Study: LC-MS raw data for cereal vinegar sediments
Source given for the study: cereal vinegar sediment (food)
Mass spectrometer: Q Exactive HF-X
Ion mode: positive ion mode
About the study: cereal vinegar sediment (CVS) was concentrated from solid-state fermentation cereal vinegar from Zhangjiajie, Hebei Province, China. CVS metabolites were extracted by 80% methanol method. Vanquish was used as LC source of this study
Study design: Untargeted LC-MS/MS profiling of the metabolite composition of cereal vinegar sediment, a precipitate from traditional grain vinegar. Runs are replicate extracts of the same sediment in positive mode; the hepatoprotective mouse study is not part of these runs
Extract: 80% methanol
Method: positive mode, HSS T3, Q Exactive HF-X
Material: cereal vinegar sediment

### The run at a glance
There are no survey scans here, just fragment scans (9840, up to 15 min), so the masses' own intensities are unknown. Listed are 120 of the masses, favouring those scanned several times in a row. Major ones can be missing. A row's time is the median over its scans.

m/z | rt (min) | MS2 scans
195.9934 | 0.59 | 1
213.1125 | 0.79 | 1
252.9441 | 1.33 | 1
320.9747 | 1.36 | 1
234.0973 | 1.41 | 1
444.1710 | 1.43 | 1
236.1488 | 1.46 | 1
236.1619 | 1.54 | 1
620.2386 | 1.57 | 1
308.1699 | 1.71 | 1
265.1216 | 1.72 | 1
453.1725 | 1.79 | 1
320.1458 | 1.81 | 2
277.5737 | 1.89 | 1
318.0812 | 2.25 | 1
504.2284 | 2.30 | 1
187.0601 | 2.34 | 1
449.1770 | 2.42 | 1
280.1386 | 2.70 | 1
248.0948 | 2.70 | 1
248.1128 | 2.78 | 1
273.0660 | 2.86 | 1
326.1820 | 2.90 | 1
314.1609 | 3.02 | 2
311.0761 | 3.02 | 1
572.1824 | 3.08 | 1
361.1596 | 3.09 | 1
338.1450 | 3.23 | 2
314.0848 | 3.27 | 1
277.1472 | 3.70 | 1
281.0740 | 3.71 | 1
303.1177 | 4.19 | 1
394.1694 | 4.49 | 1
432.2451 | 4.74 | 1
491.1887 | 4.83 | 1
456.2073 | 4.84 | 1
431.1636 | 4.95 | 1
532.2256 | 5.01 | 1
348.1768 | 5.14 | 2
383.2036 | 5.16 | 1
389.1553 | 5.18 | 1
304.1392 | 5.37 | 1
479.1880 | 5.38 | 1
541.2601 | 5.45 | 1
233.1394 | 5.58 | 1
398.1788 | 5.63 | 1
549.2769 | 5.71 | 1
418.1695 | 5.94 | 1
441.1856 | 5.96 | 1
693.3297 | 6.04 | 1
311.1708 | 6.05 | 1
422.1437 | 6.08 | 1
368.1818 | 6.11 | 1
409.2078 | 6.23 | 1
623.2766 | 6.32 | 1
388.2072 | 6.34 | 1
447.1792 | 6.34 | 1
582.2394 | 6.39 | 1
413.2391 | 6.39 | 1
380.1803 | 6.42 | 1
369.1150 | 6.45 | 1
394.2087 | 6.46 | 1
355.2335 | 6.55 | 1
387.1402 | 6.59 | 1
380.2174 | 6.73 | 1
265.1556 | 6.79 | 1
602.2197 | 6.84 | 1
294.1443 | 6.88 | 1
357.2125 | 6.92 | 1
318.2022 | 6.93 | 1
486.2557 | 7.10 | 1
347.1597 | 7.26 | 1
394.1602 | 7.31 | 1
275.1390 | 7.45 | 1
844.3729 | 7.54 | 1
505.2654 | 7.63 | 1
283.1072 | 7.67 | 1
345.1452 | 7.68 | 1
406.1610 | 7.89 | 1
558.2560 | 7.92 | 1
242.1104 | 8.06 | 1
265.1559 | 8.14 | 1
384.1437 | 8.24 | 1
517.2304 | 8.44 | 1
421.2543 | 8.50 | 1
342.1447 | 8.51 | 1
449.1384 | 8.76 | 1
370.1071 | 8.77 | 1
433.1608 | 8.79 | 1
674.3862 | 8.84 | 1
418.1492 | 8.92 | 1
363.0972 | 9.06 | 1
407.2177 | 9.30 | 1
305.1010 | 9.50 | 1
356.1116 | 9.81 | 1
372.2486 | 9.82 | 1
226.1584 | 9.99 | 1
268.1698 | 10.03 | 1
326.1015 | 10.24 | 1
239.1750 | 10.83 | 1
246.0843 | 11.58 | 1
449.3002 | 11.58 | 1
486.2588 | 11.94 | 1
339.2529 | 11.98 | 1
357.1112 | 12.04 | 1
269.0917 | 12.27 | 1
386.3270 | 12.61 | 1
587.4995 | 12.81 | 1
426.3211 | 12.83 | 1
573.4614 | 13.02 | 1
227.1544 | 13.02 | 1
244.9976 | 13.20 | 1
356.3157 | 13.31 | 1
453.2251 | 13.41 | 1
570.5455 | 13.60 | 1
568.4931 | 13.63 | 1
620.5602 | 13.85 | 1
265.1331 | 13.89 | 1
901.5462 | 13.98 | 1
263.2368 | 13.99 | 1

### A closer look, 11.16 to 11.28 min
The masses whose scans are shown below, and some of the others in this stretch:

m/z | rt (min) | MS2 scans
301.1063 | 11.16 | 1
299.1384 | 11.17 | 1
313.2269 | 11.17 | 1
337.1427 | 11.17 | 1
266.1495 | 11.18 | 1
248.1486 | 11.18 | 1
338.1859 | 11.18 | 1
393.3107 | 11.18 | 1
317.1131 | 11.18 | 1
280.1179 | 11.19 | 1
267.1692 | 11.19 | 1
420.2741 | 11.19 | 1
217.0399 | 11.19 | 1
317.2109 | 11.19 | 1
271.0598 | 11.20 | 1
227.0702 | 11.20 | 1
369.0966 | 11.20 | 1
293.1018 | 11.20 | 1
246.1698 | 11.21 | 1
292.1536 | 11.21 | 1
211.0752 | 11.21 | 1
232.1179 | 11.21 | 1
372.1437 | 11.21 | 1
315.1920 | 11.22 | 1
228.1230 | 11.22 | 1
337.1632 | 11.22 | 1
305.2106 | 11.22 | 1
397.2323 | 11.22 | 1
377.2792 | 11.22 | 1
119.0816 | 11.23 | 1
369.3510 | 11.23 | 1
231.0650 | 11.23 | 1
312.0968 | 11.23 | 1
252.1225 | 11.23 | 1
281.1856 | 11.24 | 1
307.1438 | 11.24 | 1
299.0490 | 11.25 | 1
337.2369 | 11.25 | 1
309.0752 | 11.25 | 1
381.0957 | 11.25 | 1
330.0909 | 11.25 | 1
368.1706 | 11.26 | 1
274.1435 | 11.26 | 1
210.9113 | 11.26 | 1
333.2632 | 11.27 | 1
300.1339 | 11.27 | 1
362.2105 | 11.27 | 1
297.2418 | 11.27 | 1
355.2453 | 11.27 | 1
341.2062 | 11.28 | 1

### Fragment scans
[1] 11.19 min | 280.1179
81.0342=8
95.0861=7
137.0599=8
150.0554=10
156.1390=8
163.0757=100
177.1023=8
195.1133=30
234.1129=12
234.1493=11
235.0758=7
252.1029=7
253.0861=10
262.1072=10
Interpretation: The ion is C14H18NO5+. (p = 0.99).
Peak formulas, by exact mass:
- 81.0342 C5H5O+
- 95.0861 C7H11+
- 137.0599 C8H9O2+
- 150.0554 C8H8NO2+
- 163.0757 C10H11O2+
- 234.1129 C13H16NO3+ (CH2O2 lost)

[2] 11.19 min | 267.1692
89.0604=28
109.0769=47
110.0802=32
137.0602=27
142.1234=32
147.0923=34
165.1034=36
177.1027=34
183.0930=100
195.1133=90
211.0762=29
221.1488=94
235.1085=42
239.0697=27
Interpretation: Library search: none. No formula scored well. Fragments with one fitting formula: 147.0923 C9H11N2+, 142.1234 C8H16NO+, 109.0769 C6H9N2+, 89.0604 C4H9O2+.

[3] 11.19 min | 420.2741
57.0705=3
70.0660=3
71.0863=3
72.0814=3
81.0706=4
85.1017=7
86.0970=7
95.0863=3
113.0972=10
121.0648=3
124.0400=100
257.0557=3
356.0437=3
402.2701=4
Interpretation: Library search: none. Ranked ion formulas (unconfirmed): C24H38NO5+ 0.89. If C24H38NO5+: fragment formulas: 113.0972 C7H13O+, 85.1017 C6H13+.

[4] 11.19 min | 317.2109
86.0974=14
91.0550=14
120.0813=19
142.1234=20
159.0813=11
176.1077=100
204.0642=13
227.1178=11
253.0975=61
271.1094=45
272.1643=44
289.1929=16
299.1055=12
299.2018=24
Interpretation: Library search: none. No formula scored well. Precursor loses H2O to 299.2018. Fragments with one fitting formula: 142.1234 C8H16NO+, 91.0550 C7H7+.

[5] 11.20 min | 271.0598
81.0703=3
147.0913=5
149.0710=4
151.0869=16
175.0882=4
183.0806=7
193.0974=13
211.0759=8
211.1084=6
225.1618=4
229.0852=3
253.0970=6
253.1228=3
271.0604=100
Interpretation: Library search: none. No formula scored well. Fragments with one fitting formula: 151.0869 C8H11N2O+, 81.0703 C6H9+.

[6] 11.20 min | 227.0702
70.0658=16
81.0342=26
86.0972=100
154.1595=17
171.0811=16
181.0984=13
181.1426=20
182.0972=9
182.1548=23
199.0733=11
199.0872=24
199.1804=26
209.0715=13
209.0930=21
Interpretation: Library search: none. No formula scored well. Fragments with one fitting formula: 86.0972 C5H12N+, 81.0342 C5H5O+, 70.0658 C4H8N+.

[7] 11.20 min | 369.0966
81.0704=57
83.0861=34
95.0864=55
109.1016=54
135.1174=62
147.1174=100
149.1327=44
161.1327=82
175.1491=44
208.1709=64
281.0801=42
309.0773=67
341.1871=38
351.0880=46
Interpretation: Precursor ion composition C20H17O7+; no structure assigned.
Peak formulas, by exact mass:
- 81.0704 C6H9+
- 309.0773 C18H13O5+ (C2H4O2 lost)
- 351.0880 C20H15O6+ (H2O lost)

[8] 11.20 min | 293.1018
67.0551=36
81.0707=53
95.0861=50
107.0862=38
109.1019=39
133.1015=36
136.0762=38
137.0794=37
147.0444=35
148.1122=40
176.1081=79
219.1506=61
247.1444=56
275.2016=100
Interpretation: Ion formula probably C15H17O6+. This ion alone may not settle the call. (p = 0.52).
Peak formulas, by exact mass:
- 67.0551 C5H7+
- 81.0707 C6H9+
- 95.0861 C7H11+
- 107.0862 C8H11+
- 109.1019 C8H13+
- 133.1015 C10H13+
- 147.0444 C9H7O2+

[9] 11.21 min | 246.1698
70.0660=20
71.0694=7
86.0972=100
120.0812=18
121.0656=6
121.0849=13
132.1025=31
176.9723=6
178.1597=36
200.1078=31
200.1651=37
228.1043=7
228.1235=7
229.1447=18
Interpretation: The ion is C12H24NO4+. (p = 1.00). Class: Carboxylic acids and derivatives.
Peak formulas, by exact mass:
- 70.0660 C4H8N+
- 86.0972 C5H12N+
- 120.0812 C8H10N+
- 121.0656 C8H9O+
- 132.1025 C6H14NO2+
- 200.1651 C11H22NO2+ (CH2O2 lost)
- 229.1447 C12H21O4+ (NH3 lost)

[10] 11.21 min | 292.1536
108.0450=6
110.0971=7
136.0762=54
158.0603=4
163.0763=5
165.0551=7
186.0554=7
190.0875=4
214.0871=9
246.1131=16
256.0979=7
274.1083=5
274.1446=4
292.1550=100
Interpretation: Likely calcium adduct ion: CaC10H26N3O4+. (p = 0.53)

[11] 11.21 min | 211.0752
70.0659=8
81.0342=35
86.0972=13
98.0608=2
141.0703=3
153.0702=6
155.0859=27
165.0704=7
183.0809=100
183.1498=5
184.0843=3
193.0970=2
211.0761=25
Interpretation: Level 4: C14H11O2+.
Peak formulas, by exact mass:
- 81.0342 C5H5O+
- 153.0702 C12H9+ (C2H2O2 lost)
- 155.0859 C12H11+ (C2O2 lost)
- 165.0704 C13H9+ (CH2O2 lost)
- 183.0809 C13H11O+ (CO lost)
- 211.0761 precursor

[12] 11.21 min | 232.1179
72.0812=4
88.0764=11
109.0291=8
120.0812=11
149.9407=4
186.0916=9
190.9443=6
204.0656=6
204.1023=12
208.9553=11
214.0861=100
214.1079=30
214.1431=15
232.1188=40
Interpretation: Ion formula probably C10H18NO5+. This scan alone may not settle the call.

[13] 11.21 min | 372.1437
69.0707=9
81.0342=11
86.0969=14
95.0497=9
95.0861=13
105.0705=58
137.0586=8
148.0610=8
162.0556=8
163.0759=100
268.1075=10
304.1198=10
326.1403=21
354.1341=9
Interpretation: C20H22NO6+; most likely C20H21NO6 as [M+H]+. No structure assigned. (p = 0.71).
Candidates for C20H21NO6 [M+H]+, with the chance of each:
- CC1C(=O)C(C)C2N(C(=O)C3(C)C(C(=O)O)C4C=CC23O4)C1c1ccco1 (0.32)
- CC1C(=O)C(C)C2N(C(=O)C3C24C=CC(O4)C3(C)C(=O)O)C1c1ccco1 (0.03)
- not listed (0.65)
Peak formulas, by exact mass:
- 69.0707 C5H9+
- 81.0342 C5H5O+
- 86.0969 C5H12N+
- 95.0497 C6H7O+
- 95.0861 C7H11+
- 105.0705 C8H9+
- 148.0610 C5H10NO4+
- 162.0556 C9H8NO2+
- 163.0759 C10H11O2+
- 304.1198 C16H18NO5+ (C4H4O lost)
- 326.1403 C19H20NO4+ (CH2O2 lost)
- 354.1341 C20H20NO5+ (H2O lost)

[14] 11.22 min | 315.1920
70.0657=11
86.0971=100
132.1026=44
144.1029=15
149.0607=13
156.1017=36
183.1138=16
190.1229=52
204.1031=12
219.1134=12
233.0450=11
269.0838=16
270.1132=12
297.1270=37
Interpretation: Ion formula probably C15H27N2O5+. (p = 0.52).
Peak formulas, by exact mass:
- 70.0657 C4H8N+
- 86.0971 C5H12N+
- 132.1026 C6H14NO2+
- 144.1029 C7H14NO2+
- 149.0607 C9H9O2+
- 156.1017 C8H14NO2+
- 183.1138 C9H15N2O2+
- 190.1229 C12H16NO+
- 204.1031 C12H14NO2+
- 219.1134 C12H15N2O2+

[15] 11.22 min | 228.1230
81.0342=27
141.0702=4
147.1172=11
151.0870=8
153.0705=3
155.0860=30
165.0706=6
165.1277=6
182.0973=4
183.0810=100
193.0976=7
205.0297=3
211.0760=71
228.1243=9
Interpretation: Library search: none. No formula scored well. Fragments with one fitting formula: 165.1277 C11H17O+, 151.0870 C8H11N2O+, 81.0342 C5H5O+.

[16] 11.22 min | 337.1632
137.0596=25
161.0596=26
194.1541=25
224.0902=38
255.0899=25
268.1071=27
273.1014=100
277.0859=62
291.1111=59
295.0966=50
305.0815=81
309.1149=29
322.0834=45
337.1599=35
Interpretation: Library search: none. No formula scored well.

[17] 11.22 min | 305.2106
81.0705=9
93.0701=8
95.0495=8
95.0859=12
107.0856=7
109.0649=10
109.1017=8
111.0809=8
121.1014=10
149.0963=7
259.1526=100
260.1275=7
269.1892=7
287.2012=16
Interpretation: C19H29O3+; most likely C19H28O3 as [M+H]+. No structure assigned.

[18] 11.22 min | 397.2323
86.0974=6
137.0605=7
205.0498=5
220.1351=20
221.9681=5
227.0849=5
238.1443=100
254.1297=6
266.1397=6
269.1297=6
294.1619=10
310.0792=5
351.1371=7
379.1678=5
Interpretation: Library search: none. No formula scored well. Fragments with one fitting formula: 137.0605 C8H9O2+, 86.0974 C5H12N+.

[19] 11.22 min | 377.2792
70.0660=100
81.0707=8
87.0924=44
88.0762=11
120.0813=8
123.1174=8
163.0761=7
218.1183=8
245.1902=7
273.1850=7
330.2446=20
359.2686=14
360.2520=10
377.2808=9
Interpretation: The ion is C22H37N2O3+. (p = 0.99).
Peak formulas, by exact mass:
- 70.0660 C4H8N+
- 81.0707 C6H9+
- 87.0924 C4H11N2+
- 88.0762 C4H10NO+
- 120.0813 C8H10N+
- 123.1174 C9H15+
- 163.0761 C10H11O2+
- 218.1183 C13H16NO2+
- 245.1902 C17H25O+
- 330.2446 C21H32NO2+ (CH5NO lost)
- 377.2808 precursor

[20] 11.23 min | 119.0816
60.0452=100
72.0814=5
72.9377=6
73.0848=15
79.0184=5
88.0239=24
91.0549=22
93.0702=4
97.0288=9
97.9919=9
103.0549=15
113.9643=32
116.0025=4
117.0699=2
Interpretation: Ion formula probably C4H11N2O2+. This ion alone may not settle the call.

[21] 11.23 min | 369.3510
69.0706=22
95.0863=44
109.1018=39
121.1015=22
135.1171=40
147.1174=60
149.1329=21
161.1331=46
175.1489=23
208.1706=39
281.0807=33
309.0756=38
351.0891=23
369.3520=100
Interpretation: Precursor ion composition C27H45+; no structure assigned.
Peak formulas, by exact mass:
- 69.0706 C5H9+
- 95.0863 C7H11+
- 109.1018 C8H13+
- 121.1015 C9H13+
- 135.1171 C10H15+
- 147.1174 C11H15+
- 149.1329 C11H17+
- 161.1331 C12H17+
- 175.1489 C13H19+
- 369.3520 precursor

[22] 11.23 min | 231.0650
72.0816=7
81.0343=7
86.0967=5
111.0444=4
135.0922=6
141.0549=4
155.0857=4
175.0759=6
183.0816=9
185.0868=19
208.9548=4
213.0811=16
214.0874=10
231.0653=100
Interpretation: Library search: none. No formula scored well. Fragments with one fitting formula: 155.0857 C12H11+, 141.0549 C7H9O3+, 111.0444 C6H7O2+, 86.0967 C5H12N+, 81.0343 C5H5O+, 72.0816 C4H10N+.

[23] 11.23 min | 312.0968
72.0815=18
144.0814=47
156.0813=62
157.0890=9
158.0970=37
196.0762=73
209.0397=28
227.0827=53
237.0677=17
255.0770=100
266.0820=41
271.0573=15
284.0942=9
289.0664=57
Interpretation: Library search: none. No formula scored well. Fragments with one fitting formula: 158.0970 C11H12N+, 156.0813 C11H10N+, 144.0814 C10H10N+, 72.0815 C4H10N+.

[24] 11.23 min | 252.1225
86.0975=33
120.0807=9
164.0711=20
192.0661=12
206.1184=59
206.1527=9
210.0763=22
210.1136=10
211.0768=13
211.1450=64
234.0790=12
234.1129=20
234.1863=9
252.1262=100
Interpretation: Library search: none. No formula scored well. Precursor loses H2O to 234.1129, C2H2O to 210.1136, C3H6 to 210.0763, CH2O2 to 206.1184.

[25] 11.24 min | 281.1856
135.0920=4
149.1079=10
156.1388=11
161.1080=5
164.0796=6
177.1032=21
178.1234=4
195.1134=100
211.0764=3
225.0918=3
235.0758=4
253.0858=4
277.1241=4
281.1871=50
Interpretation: Ion formula probably C15H25N2O3+. This scan alone may not settle the call. (p = 0.88).
Peak formulas, by exact mass:
- 135.0920 C8H11N2+
- 149.1079 C9H13N2+
- 156.1388 C9H18NO+
- 161.1080 C10H13N2+
- 177.1032 C10H13N2O+
- 195.1134 C10H15N2O2+ (C5H10O lost)
- 281.1871 precursor

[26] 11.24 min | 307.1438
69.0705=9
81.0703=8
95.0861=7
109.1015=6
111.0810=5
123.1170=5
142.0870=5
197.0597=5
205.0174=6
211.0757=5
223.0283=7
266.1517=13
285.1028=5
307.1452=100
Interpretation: Ion formula probably C19H19N2O2+. The call may need more than this one scan. (p = 0.67).
Peak formulas, by exact mass:
- 69.0705 C5H9+
- 81.0703 C6H9+
- 95.0861 C7H11+
- 109.1015 C8H13+
- 111.0810 C7H11O+
- 142.0870 C7H12NO2+
- 197.0597 C13H9O2+
- 211.0757 C14H11O2+ (C5H8N2 lost)
- 307.1452 precursor

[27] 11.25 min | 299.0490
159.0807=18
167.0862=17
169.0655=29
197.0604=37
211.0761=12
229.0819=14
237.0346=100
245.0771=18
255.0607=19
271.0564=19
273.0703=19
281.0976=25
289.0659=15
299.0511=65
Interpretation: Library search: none. Ranked ion formulas (unconfirmed): C15H11N2O3S+ 0.12. Precursor loses CO to 271.0564, CO2 to 255.0607.

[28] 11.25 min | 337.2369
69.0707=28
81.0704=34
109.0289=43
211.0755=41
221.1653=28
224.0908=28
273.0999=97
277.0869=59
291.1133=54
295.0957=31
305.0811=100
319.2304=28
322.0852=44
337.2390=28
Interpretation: The ion is C20H33O4+.

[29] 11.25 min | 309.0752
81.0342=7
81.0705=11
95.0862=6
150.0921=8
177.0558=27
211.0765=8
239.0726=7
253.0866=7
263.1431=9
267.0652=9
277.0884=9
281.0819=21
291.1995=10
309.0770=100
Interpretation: Ion formula probably C18H13O5+.

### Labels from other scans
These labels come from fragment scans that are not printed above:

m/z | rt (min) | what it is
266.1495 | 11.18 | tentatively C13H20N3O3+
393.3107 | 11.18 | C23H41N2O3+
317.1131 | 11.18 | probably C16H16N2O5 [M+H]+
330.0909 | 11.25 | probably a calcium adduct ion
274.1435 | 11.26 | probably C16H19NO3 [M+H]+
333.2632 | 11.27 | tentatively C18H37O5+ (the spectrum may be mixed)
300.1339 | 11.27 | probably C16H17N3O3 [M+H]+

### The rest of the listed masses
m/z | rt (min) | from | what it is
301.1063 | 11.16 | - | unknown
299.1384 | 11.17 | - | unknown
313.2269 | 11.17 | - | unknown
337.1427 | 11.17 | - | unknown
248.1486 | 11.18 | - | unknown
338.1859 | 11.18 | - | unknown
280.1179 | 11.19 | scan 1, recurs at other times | C14H18NO5+ (perhaps background, or a peak's tail)
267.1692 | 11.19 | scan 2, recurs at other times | unknown (perhaps background, or a peak's tail)
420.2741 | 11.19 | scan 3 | unknown
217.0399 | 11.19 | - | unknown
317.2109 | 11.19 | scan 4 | unknown
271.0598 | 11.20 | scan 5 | unknown
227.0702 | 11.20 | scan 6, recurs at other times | unknown (perhaps background, or a peak's tail)
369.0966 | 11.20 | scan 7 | C20H17O7+
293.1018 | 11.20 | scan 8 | tentatively C15H17O6+
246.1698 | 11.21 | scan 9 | C12H24NO4+
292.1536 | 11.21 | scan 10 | probably a calcium adduct ion
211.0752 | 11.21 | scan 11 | C14H11O2+
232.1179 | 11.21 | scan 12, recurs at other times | tentatively C10H18NO5+ (perhaps background, or a peak's tail)
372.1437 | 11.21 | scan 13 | probably C20H21NO6 [M+H]+
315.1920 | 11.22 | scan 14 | tentatively C15H27N2O5+
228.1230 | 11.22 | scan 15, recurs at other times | unknown (perhaps background, or a peak's tail)
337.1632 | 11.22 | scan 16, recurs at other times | unknown (perhaps background, or a peak's tail)
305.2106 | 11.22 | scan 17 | probably C19H28O3 [M+H]+
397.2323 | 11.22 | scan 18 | unknown
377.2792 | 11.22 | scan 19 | C22H37N2O3+
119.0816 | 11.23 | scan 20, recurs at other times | tentatively C4H11N2O2+ (perhaps background, or a peak's tail)
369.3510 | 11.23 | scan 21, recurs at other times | C27H45+ (perhaps background, or a peak's tail)
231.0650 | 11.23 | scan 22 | unknown
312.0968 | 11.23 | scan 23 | unknown
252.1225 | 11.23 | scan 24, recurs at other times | unknown (perhaps background, or a peak's tail)
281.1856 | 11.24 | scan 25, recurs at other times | tentatively C15H25N2O3+ (perhaps background, or a peak's tail)
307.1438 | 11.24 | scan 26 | tentatively C19H19N2O2+
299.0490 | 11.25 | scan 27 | unknown
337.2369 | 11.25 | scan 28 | probably C20H33O4+
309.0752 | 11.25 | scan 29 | tentatively C18H13O5+
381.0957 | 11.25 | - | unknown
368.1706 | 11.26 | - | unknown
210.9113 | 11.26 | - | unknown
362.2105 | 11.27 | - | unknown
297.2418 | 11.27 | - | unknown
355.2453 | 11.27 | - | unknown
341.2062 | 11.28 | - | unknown